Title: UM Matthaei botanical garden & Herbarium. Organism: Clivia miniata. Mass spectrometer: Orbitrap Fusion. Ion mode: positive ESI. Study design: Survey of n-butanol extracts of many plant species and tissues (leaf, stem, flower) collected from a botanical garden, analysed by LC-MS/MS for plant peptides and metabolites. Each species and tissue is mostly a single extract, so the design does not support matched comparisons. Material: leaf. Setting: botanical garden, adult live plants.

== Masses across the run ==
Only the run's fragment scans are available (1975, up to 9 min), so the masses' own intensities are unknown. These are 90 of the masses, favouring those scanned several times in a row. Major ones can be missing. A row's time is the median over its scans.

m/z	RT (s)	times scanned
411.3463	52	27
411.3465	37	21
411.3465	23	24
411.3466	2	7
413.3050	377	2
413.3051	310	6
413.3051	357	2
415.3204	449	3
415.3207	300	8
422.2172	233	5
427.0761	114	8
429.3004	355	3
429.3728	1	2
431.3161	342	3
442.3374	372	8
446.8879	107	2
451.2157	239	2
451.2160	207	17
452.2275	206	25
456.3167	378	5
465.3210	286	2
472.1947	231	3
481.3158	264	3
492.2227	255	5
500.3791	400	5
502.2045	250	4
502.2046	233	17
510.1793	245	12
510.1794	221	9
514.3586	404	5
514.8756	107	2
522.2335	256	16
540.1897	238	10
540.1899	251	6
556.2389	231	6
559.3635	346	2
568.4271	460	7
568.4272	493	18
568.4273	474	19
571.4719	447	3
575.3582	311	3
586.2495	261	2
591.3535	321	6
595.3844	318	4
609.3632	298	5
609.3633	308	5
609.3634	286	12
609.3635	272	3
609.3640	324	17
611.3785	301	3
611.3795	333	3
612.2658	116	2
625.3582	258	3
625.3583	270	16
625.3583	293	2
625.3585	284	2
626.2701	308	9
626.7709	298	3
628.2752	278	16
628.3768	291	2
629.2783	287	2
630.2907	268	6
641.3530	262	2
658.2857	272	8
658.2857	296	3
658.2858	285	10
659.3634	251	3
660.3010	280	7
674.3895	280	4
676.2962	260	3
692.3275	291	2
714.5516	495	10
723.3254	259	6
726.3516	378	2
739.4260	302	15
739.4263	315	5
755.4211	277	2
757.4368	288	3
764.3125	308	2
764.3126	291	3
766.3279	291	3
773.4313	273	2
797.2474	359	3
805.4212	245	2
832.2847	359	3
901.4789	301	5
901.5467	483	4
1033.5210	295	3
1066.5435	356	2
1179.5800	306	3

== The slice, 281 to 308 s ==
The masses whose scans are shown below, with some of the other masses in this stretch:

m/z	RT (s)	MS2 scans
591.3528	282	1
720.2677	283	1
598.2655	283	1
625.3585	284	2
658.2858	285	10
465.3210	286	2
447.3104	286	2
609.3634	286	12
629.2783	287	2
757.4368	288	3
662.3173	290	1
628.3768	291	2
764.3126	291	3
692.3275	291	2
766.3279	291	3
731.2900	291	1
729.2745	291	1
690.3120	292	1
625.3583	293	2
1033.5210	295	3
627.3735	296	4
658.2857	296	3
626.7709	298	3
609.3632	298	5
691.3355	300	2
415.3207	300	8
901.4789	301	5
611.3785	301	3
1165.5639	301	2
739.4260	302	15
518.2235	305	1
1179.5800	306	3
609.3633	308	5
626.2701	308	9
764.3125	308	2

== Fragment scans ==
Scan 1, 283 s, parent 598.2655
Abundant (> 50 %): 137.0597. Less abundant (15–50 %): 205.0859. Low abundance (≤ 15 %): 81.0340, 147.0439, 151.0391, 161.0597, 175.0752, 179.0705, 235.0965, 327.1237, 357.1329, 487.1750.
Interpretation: Ion C32H40NO10+, likely [M+NH4]+ of C32H36O10; structure open.
Annotated peaks: m/z 81.0340 C5H5O+ | m/z 137.0597 C8H9O2+ | m/z 147.0439 C9H7O2+ | m/z 151.0391 C8H7O3+ | m/z 161.0597 C10H9O2+ | m/z 175.0752 C11H11O2+ | m/z 179.0705 C10H11O3+ | m/z 205.0859 C12H13O3+ | m/z 235.0965 C13H15O4+ | m/z 327.1237 C19H19O5+ | m/z 357.1329 C20H21O6+ | m/z 487.1750 C29H27O7+

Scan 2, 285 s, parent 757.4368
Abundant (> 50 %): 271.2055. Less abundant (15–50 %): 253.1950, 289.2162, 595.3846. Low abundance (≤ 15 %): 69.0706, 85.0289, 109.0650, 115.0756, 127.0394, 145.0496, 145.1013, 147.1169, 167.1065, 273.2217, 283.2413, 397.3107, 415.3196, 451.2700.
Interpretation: Ion C39H65O14+, likely [M+H]+ of C39H64O14; structure open. Class: Steroids and steroid derivatives.
Annotated peaks: m/z 69.0706 C5H9+ | m/z 85.0289 C4H5O2+ | m/z 109.0650 C7H9O+ | m/z 115.0756 C6H11O2+ | m/z 127.0394 C6H7O3+ | m/z 145.0496 C6H9O4+ | m/z 145.1013 C11H13+ | m/z 147.1169 C11H15+ | m/z 167.1065 C10H15O2+ | m/z 253.1950 C19H25+ | m/z 271.2055 C19H27O+ | m/z 273.2217 C19H29O+ | m/z 283.2413 C21H31+ | m/z 289.2162 C19H29O2+ | m/z 397.3107 C27H41O2+ | m/z 415.3196 C27H43O3+ | m/z 451.2700 C25H39O7+ | m/z 595.3846 C33H55O9+

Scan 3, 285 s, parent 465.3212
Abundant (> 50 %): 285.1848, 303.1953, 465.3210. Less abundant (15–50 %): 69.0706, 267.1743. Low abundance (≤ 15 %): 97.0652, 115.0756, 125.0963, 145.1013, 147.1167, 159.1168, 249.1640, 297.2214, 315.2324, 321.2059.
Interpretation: Composition C27H45O6+; not identified further. Possibly formed in the source.

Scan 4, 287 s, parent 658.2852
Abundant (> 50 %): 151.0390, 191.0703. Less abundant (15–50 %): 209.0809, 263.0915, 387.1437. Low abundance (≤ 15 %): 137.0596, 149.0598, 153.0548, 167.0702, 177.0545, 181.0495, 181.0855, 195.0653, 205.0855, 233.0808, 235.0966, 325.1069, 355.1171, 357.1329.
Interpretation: Ion C34H44NO12+, likely [M+NH4]+ of C34H40O12; structure open.
Annotated peaks: m/z 137.0596 C8H9O2+ | m/z 149.0598 C9H9O2+ | m/z 151.0390 C8H7O3+ | m/z 153.0548 C8H9O3+ | m/z 167.0702 C9H11O3+ | m/z 177.0545 C10H9O3+ | m/z 181.0495 C9H9O4+ | m/z 181.0855 C10H13O3+ | m/z 191.0703 C11H11O3+ | m/z 195.0653 C10H11O4+ | m/z 205.0855 C12H13O3+ | m/z 209.0809 C11H13O4+ | m/z 233.0808 C13H13O4+ | m/z 235.0966 C13H15O4+ | m/z 263.0915 C14H15O5+ | m/z 325.1069 C19H17O5+ | m/z 355.1171 C20H19O6+ | m/z 357.1329 C20H21O6+ | m/z 387.1437 C21H23O7+

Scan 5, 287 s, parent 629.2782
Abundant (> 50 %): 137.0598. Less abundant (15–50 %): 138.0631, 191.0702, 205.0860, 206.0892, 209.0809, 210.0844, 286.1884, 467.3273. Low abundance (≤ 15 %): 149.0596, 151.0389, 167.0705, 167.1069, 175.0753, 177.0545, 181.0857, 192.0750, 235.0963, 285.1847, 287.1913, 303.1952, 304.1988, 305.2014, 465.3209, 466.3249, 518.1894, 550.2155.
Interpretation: Ion C33H42NO11+, likely [M+NH4]+ of C33H38O11; structure open. The selected precursor is its M+1 isotope peak.

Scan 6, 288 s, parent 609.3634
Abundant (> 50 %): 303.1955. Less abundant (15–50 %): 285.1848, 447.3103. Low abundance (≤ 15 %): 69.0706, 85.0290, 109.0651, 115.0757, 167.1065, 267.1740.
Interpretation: Ion C33H53O10+, likely [M+H]+ of C33H52O10; structure open.
Annotated peaks: m/z 69.0706 C5H9+ | m/z 85.0290 C4H5O2+ | m/z 109.0651 C7H9O+ | m/z 115.0757 C6H11O2+ | m/z 167.1065 C10H15O2+ | m/z 267.1740 C19H23O+ | m/z 285.1848 C19H25O2+ | m/z 303.1955 C19H27O3+ | m/z 447.3103 C27H43O5+

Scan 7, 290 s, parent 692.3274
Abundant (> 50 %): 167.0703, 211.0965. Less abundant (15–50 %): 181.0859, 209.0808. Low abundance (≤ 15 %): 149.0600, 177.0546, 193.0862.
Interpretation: Ion C35H50NO13+, likely [M+NH4]+ of C35H46O13; structure open.
Annotated peaks: m/z 149.0600 C9H9O2+ | m/z 167.0703 C9H11O3+ | m/z 177.0546 C10H9O3+ | m/z 181.0859 C10H13O3+ | m/z 193.0862 C11H13O3+ | m/z 209.0808 C11H13O4+ | m/z 211.0965 C11H15O4+

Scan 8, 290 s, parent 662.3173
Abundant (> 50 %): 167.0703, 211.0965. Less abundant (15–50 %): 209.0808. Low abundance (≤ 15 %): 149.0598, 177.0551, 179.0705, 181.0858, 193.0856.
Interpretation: Tentative composition C34H48NO12+.
Annotated peaks: m/z 149.0598 C9H9O2+ | m/z 167.0703 C9H11O3+ | m/z 177.0551 C10H9O3+ | m/z 179.0705 C10H11O3+ | m/z 181.0858 C10H13O3+ | m/z 193.0856 C11H13O3+ | m/z 209.0808 C11H13O4+ | m/z 211.0965 C11H15O4+

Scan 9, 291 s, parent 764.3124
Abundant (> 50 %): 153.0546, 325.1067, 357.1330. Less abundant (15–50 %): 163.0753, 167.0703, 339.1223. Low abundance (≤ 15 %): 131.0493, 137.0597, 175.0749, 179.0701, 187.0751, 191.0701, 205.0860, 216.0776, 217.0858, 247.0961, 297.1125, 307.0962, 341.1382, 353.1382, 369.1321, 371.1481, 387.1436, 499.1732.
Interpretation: Ion C37H50NO16+, likely [M+NH4]+ of C37H46O16; structure open.
Annotated peaks: m/z 131.0493 C9H7O+ | m/z 137.0597 C8H9O2+ | m/z 153.0546 C8H9O3+ | m/z 163.0753 C10H11O2+ | m/z 167.0703 C9H11O3+ | m/z 175.0749 C11H11O2+ | m/z 179.0701 C10H11O3+ | m/z 187.0751 C12H11O2+ | m/z 191.0701 C11H11O3+ | m/z 205.0860 C12H13O3+ | m/z 217.0858 C13H13O3+ | m/z 247.0961 C14H15O4+ | m/z 297.1125 C18H17O4+ | m/z 307.0962 C19H15O4+ | m/z 325.1067 C19H17O5+ | m/z 339.1223 C20H19O5+ | m/z 341.1382 C20H21O5+ | m/z 353.1382 C21H21O5+ | m/z 357.1330 C20H21O6+ | m/z 369.1321 C21H21O6+ | m/z 371.1481 C21H23O6+ | m/z 387.1436 C21H23O7+
Possible structures for C37H46O16 [M+NH4]+ (probability): COc1cc(C(O)C(CO)Oc2c(OC)cc(C3Oc4c(OC)cc(C=CCO)cc4C3COC3OC(CO)C(O)C(O)C3O)cc2OC)ccc1O (0.12) | COc1cc(C(O)C(CO)Oc2c(OC)cc(C3Oc4c(OC)cc(C=CCO)cc4C3CO)cc2OC)ccc1OC1OC(CO)C(O)C(O)C1O (in silico) (0.03) | something else (0.85)

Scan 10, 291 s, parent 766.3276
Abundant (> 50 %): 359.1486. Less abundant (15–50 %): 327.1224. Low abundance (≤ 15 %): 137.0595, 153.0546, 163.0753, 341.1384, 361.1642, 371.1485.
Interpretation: Ion C37H52NO16+, likely [M+NH4]+ of C37H48O16; structure open. Class: 2-arylbenzofuran flavonoids.
Annotated peaks: m/z 137.0595 C8H9O2+ | m/z 153.0546 C8H9O3+ | m/z 163.0753 C10H11O2+ | m/z 327.1224 C19H19O5+ | m/z 341.1384 C20H21O5+ | m/z 359.1486 C20H23O6+ | m/z 361.1642 C20H25O6+ | m/z 371.1485 C21H23O6+

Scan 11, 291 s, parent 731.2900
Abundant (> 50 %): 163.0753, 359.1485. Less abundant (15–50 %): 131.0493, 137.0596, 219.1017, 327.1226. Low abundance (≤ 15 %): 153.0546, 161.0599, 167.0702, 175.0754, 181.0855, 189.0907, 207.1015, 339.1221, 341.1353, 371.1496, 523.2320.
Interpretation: Composition C37H47O15+; not identified further.
Annotated peaks: m/z 131.0493 C9H7O+ | m/z 137.0596 C8H9O2+ | m/z 153.0546 C8H9O3+ | m/z 161.0599 C10H9O2+ | m/z 163.0753 C10H11O2+ | m/z 167.0702 C9H11O3+ | m/z 175.0754 C11H11O2+ | m/z 181.0855 C10H13O3+ | m/z 189.0907 C12H13O2+ | m/z 207.1015 C12H15O3+ | m/z 219.1017 C13H15O3+ | m/z 327.1226 C19H19O5+ | m/z 339.1221 C20H19O5+ | m/z 359.1485 C20H23O6+ | m/z 371.1496 C21H23O6+ | m/z 523.2320 C30H35O8+

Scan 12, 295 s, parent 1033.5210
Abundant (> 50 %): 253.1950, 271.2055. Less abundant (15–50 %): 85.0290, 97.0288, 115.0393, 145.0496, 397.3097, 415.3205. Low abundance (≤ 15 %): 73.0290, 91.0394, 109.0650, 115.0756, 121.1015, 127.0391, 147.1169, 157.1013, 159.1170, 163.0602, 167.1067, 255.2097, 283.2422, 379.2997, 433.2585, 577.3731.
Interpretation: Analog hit: Protogracillin | CC(CCC1(O)OC2CC3C4CC=C5CC(OC6OC(CO)C(O)C(OC7OC(CO)C(O)C(O)C7O)C6OC6OC(C)C(O)C(O)C6O)CCC5(C)C4CCC3(C)C2C1C)COC1OC(CO)C(O)C(O)C1O | [M+H-H2O]+ | delta -14.0157 | -CH2. That gives C50H81O22+. The link is tentative.
Annotated peaks: m/z 73.0290 C3H5O2+ | m/z 85.0290 C4H5O2+ | m/z 97.0288 C5H5O2+ | m/z 109.0650 C7H9O+ | m/z 115.0393 C5H7O3+ | m/z 115.0756 C6H11O2+ | m/z 121.1015 C9H13+ | m/z 127.0391 C6H7O3+ | m/z 145.0496 C6H9O4+ | m/z 147.1169 C11H15+ | m/z 157.1013 C12H13+ | m/z 159.1170 C12H15+ | m/z 163.0602 C6H11O5+ | m/z 167.1067 C10H15O2+ | m/z 253.1950 C19H25+ | m/z 255.2097 C19H27+ | m/z 271.2055 C19H27O+ | m/z 283.2422 C21H31+ | m/z 379.2997 C27H39O+ | m/z 397.3097 C27H41O2+ | m/z 415.3205 C27H43O3+ | m/z 577.3731 C33H53O8+

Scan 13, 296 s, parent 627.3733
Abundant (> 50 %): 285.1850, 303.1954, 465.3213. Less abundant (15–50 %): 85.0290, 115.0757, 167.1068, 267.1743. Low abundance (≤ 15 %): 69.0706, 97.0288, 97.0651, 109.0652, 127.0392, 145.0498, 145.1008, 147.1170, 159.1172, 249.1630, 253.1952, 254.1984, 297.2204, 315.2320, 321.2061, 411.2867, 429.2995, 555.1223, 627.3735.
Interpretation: Composition C33H55O11+; not identified further.
Annotated peaks: m/z 69.0706 C5H9+ | m/z 85.0290 C4H5O2+ | m/z 97.0288 C5H5O2+ | m/z 97.0651 C6H9O+ | m/z 109.0652 C7H9O+ | m/z 115.0757 C6H11O2+ | m/z 127.0392 C6H7O3+ | m/z 145.0498 C6H9O4+ | m/z 145.1008 C11H13+ | m/z 147.1170 C11H15+ | m/z 159.1172 C12H15+ | m/z 167.1068 C10H15O2+ | m/z 249.1630 C19H21+ | m/z 253.1952 C19H25+ | m/z 267.1743 C19H23O+ | m/z 285.1850 C19H25O2+ | m/z 297.2204 C21H29O+ | m/z 303.1954 C19H27O3+ | m/z 315.2320 C21H31O2+ | m/z 321.2061 C19H29O4+ | m/z 429.2995 C27H41O4+ | m/z 465.3213 C27H45O6+ | m/z 627.3735 precursor

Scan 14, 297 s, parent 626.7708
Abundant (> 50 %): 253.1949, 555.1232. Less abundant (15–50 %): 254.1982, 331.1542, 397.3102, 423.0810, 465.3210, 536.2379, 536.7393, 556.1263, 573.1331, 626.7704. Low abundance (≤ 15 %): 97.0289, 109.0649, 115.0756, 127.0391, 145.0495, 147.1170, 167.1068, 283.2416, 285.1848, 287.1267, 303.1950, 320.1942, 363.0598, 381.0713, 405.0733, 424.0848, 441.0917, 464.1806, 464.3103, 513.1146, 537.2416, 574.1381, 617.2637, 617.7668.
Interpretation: By mass alone: 147.1170 C11H15+, 127.0391 C6H7O3+, 115.0756 C6H11O2+, 109.0649 C7H9O+, 97.0289 C5H5O2+. Formula: undetermined. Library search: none.

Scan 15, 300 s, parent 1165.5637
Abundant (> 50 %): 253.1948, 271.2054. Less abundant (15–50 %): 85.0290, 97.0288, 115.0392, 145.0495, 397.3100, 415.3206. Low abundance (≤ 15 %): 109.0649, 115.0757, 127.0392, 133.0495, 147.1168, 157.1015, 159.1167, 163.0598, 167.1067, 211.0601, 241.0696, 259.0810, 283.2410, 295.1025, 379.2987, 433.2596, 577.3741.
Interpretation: Tentatively CC1CCC2(OC1)OC1CC3C4CC=C5CC(OC6OC(CO)C(OC7OC(CO)C(O)C(OC8OCC(O)C(O)C8O)C7OC7OC(CO)C(O)C(OC8OCC(O)C(O)C8O)C7O)C(O)C6O)CCC5(C)C4CCC3(C)C1C2C or a related isomer (C55H88O26, [M+H]+).
Annotated peaks: m/z 85.0290 C4H5O2+ | m/z 97.0288 C5H5O2+ | m/z 109.0649 C7H9O+ | m/z 115.0392 C5H7O3+ | m/z 115.0757 C6H11O2+ | m/z 127.0392 C6H7O3+ | m/z 133.0495 C5H9O4+ | m/z 145.0495 C6H9O4+ | m/z 147.1168 C11H15+ | m/z 157.1015 C12H13+ | m/z 159.1167 C12H15+ | m/z 163.0598 C6H11O5+ | m/z 167.1067 C10H15O2+ | m/z 211.0601 C10H11O5+ | m/z 241.0696 C11H13O6+ | m/z 253.1948 C19H25+ | m/z 259.0810 C11H15O7+ | m/z 271.2054 C19H27O+ | m/z 283.2410 C21H31+ | m/z 295.1025 C11H19O9+ | m/z 379.2987 C27H39O+ | m/z 397.3100 C27H41O2+ | m/z 415.3206 C27H43O3+ | m/z 433.2596 C25H37O6+

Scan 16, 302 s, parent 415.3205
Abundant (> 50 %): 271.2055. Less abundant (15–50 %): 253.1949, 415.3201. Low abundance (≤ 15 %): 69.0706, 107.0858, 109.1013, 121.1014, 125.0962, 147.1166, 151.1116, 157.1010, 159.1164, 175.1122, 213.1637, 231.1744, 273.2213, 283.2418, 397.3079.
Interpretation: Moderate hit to diosgenin, CC1CCC2(OC1)OC1CC3C4CC=C5CC(O)CCC5(C)C4CCC3(C)C1C2C; C27H42O3 as [M+H]+. The formula is firmer than the structure.
Annotated peaks: m/z 107.0858 C8H11+ | m/z 109.1013 C8H13+ | m/z 121.1014 C9H13+ | m/z 125.0962 C8H13O+ | m/z 147.1166 C11H15+ | m/z 151.1116 C10H15O+ | m/z 157.1010 C12H13+ | m/z 159.1164 C12H15+ | m/z 175.1122 C12H15O+ | m/z 213.1637 C16H21+ | m/z 253.1949 C19H25+ | m/z 271.2055 C19H27O+ | m/z 283.2418 C21H31+ | m/z 415.3201 precursor

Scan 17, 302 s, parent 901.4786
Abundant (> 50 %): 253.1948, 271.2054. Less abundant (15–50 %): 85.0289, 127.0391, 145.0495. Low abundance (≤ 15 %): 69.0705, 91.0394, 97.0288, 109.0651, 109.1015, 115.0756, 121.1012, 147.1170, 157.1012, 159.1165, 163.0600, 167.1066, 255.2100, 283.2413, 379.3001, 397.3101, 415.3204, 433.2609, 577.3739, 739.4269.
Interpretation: Level 3: related to the [M+H-H2O]+ ion of Protodeltonin, CC(CCC1(O)OC2CC3C4CC=C5CC(OC6OC(CO)C(OC7OC(CO)C(O)C(O)C7O)C(O)C6OC6OC(C)C(O)C(O)C6O)CCC5(C)C4CCC3(C)C2C1C)COC1OC(CO)C(O)C(O)C1O, with -C6H10O4 (-146.0579 Da). That gives C45H73O18+. Treat the relationship as a lead only.
Annotated peaks: m/z 85.0289 C4H5O2+ | m/z 97.0288 C5H5O2+ | m/z 109.0651 C7H9O+ | m/z 109.1015 C8H13+ | m/z 115.0756 C6H11O2+ | m/z 121.1012 C9H13+ | m/z 127.0391 C6H7O3+ | m/z 145.0495 C6H9O4+ | m/z 147.1170 C11H15+ | m/z 157.1012 C12H13+ | m/z 159.1165 C12H15+ | m/z 163.0600 C6H11O5+ | m/z 167.1066 C10H15O2+ | m/z 253.1948 C19H25+ | m/z 255.2100 C19H27+ | m/z 271.2054 C19H27O+ | m/z 283.2413 C21H31+ | m/z 397.3101 C27H41O2+ | m/z 415.3204 C27H43O3+ | m/z 577.3739 C33H53O8+ | m/z 739.4269 C39H63O13+

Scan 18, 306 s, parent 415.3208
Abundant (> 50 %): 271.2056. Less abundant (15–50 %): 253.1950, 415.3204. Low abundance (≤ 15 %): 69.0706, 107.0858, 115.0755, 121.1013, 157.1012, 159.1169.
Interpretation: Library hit: diosgenin; C27H42O3; [M+H]+; CC1CCC2(OC1)OC1CC3C4CC=C5CC(O)CCC5(C)C4CCC3(C)C1C2C. Stereochemistry is not determined.
Annotated peaks: m/z 69.0706 C5H9+ | m/z 107.0858 C8H11+ | m/z 121.1013 C9H13+ | m/z 157.1012 C12H13+ | m/z 159.1169 C12H15+ | m/z 253.1950 C19H25+ | m/z 271.2056 C19H27O+ | m/z 415.3204 precursor

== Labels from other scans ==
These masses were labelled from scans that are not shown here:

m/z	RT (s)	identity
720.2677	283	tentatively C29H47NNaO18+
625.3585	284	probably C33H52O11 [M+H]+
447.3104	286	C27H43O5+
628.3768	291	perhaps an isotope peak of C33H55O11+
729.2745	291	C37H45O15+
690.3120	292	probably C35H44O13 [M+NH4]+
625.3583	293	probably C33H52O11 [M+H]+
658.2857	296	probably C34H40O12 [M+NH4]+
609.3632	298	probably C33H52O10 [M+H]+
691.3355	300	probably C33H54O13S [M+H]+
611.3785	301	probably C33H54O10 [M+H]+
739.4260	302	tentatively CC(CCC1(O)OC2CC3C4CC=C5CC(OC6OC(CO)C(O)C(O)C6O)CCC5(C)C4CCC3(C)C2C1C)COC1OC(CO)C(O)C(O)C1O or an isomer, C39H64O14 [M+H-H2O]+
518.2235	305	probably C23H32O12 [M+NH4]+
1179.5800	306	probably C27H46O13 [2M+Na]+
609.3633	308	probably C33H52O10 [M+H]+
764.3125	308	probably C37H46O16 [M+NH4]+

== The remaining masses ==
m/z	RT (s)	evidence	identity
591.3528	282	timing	probably [M+H-H2O]+ of the molecule that gives 609.3634 (C33H52O10)
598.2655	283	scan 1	probably C32H36O10 [M+NH4]+
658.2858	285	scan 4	probably C34H40O12 [M+NH4]+
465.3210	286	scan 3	probably C27H45O6+
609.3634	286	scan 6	probably C33H52O10 [M+H]+
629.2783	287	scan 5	perhaps an isotope peak of C33H42NO11+
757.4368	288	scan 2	probably C39H64O14 [M+H]+
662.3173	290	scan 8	tentatively C34H48NO12+
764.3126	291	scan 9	probably C37H46O16 [M+NH4]+
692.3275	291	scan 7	probably C35H46O13 [M+NH4]+
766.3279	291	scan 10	probably C37H48O16 [M+NH4]+
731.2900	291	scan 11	C37H47O15+
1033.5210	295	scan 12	C50H81O22+
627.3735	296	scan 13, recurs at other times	C33H55O11+ (perhaps background, or a peak's tail)
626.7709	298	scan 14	not assigned
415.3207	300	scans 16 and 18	putatively diosgenin, C27H42O3 [M+H]+
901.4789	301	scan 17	C45H73O18+
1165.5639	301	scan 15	tentatively CC1CCC2(OC1)OC1CC3C4CC=C5CC(OC6OC(CO)C(OC7OC(CO)C(O)C(OC8OCC(O)C(O)C8O)C7OC7OC(CO)C(O)C(OC8OCC(O)C(O)C8O)C7O)C(O)C6O)CCC5(C)C4CCC3(C)C1C2C or an isomer, C55H88O26 [M+H]+
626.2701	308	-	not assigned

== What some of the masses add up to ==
- At 286 s, 2 masses probably come from one molecule, C33H52O10: 609.3634 [M+H]+ and 591.3528 [M+H-H2O]+.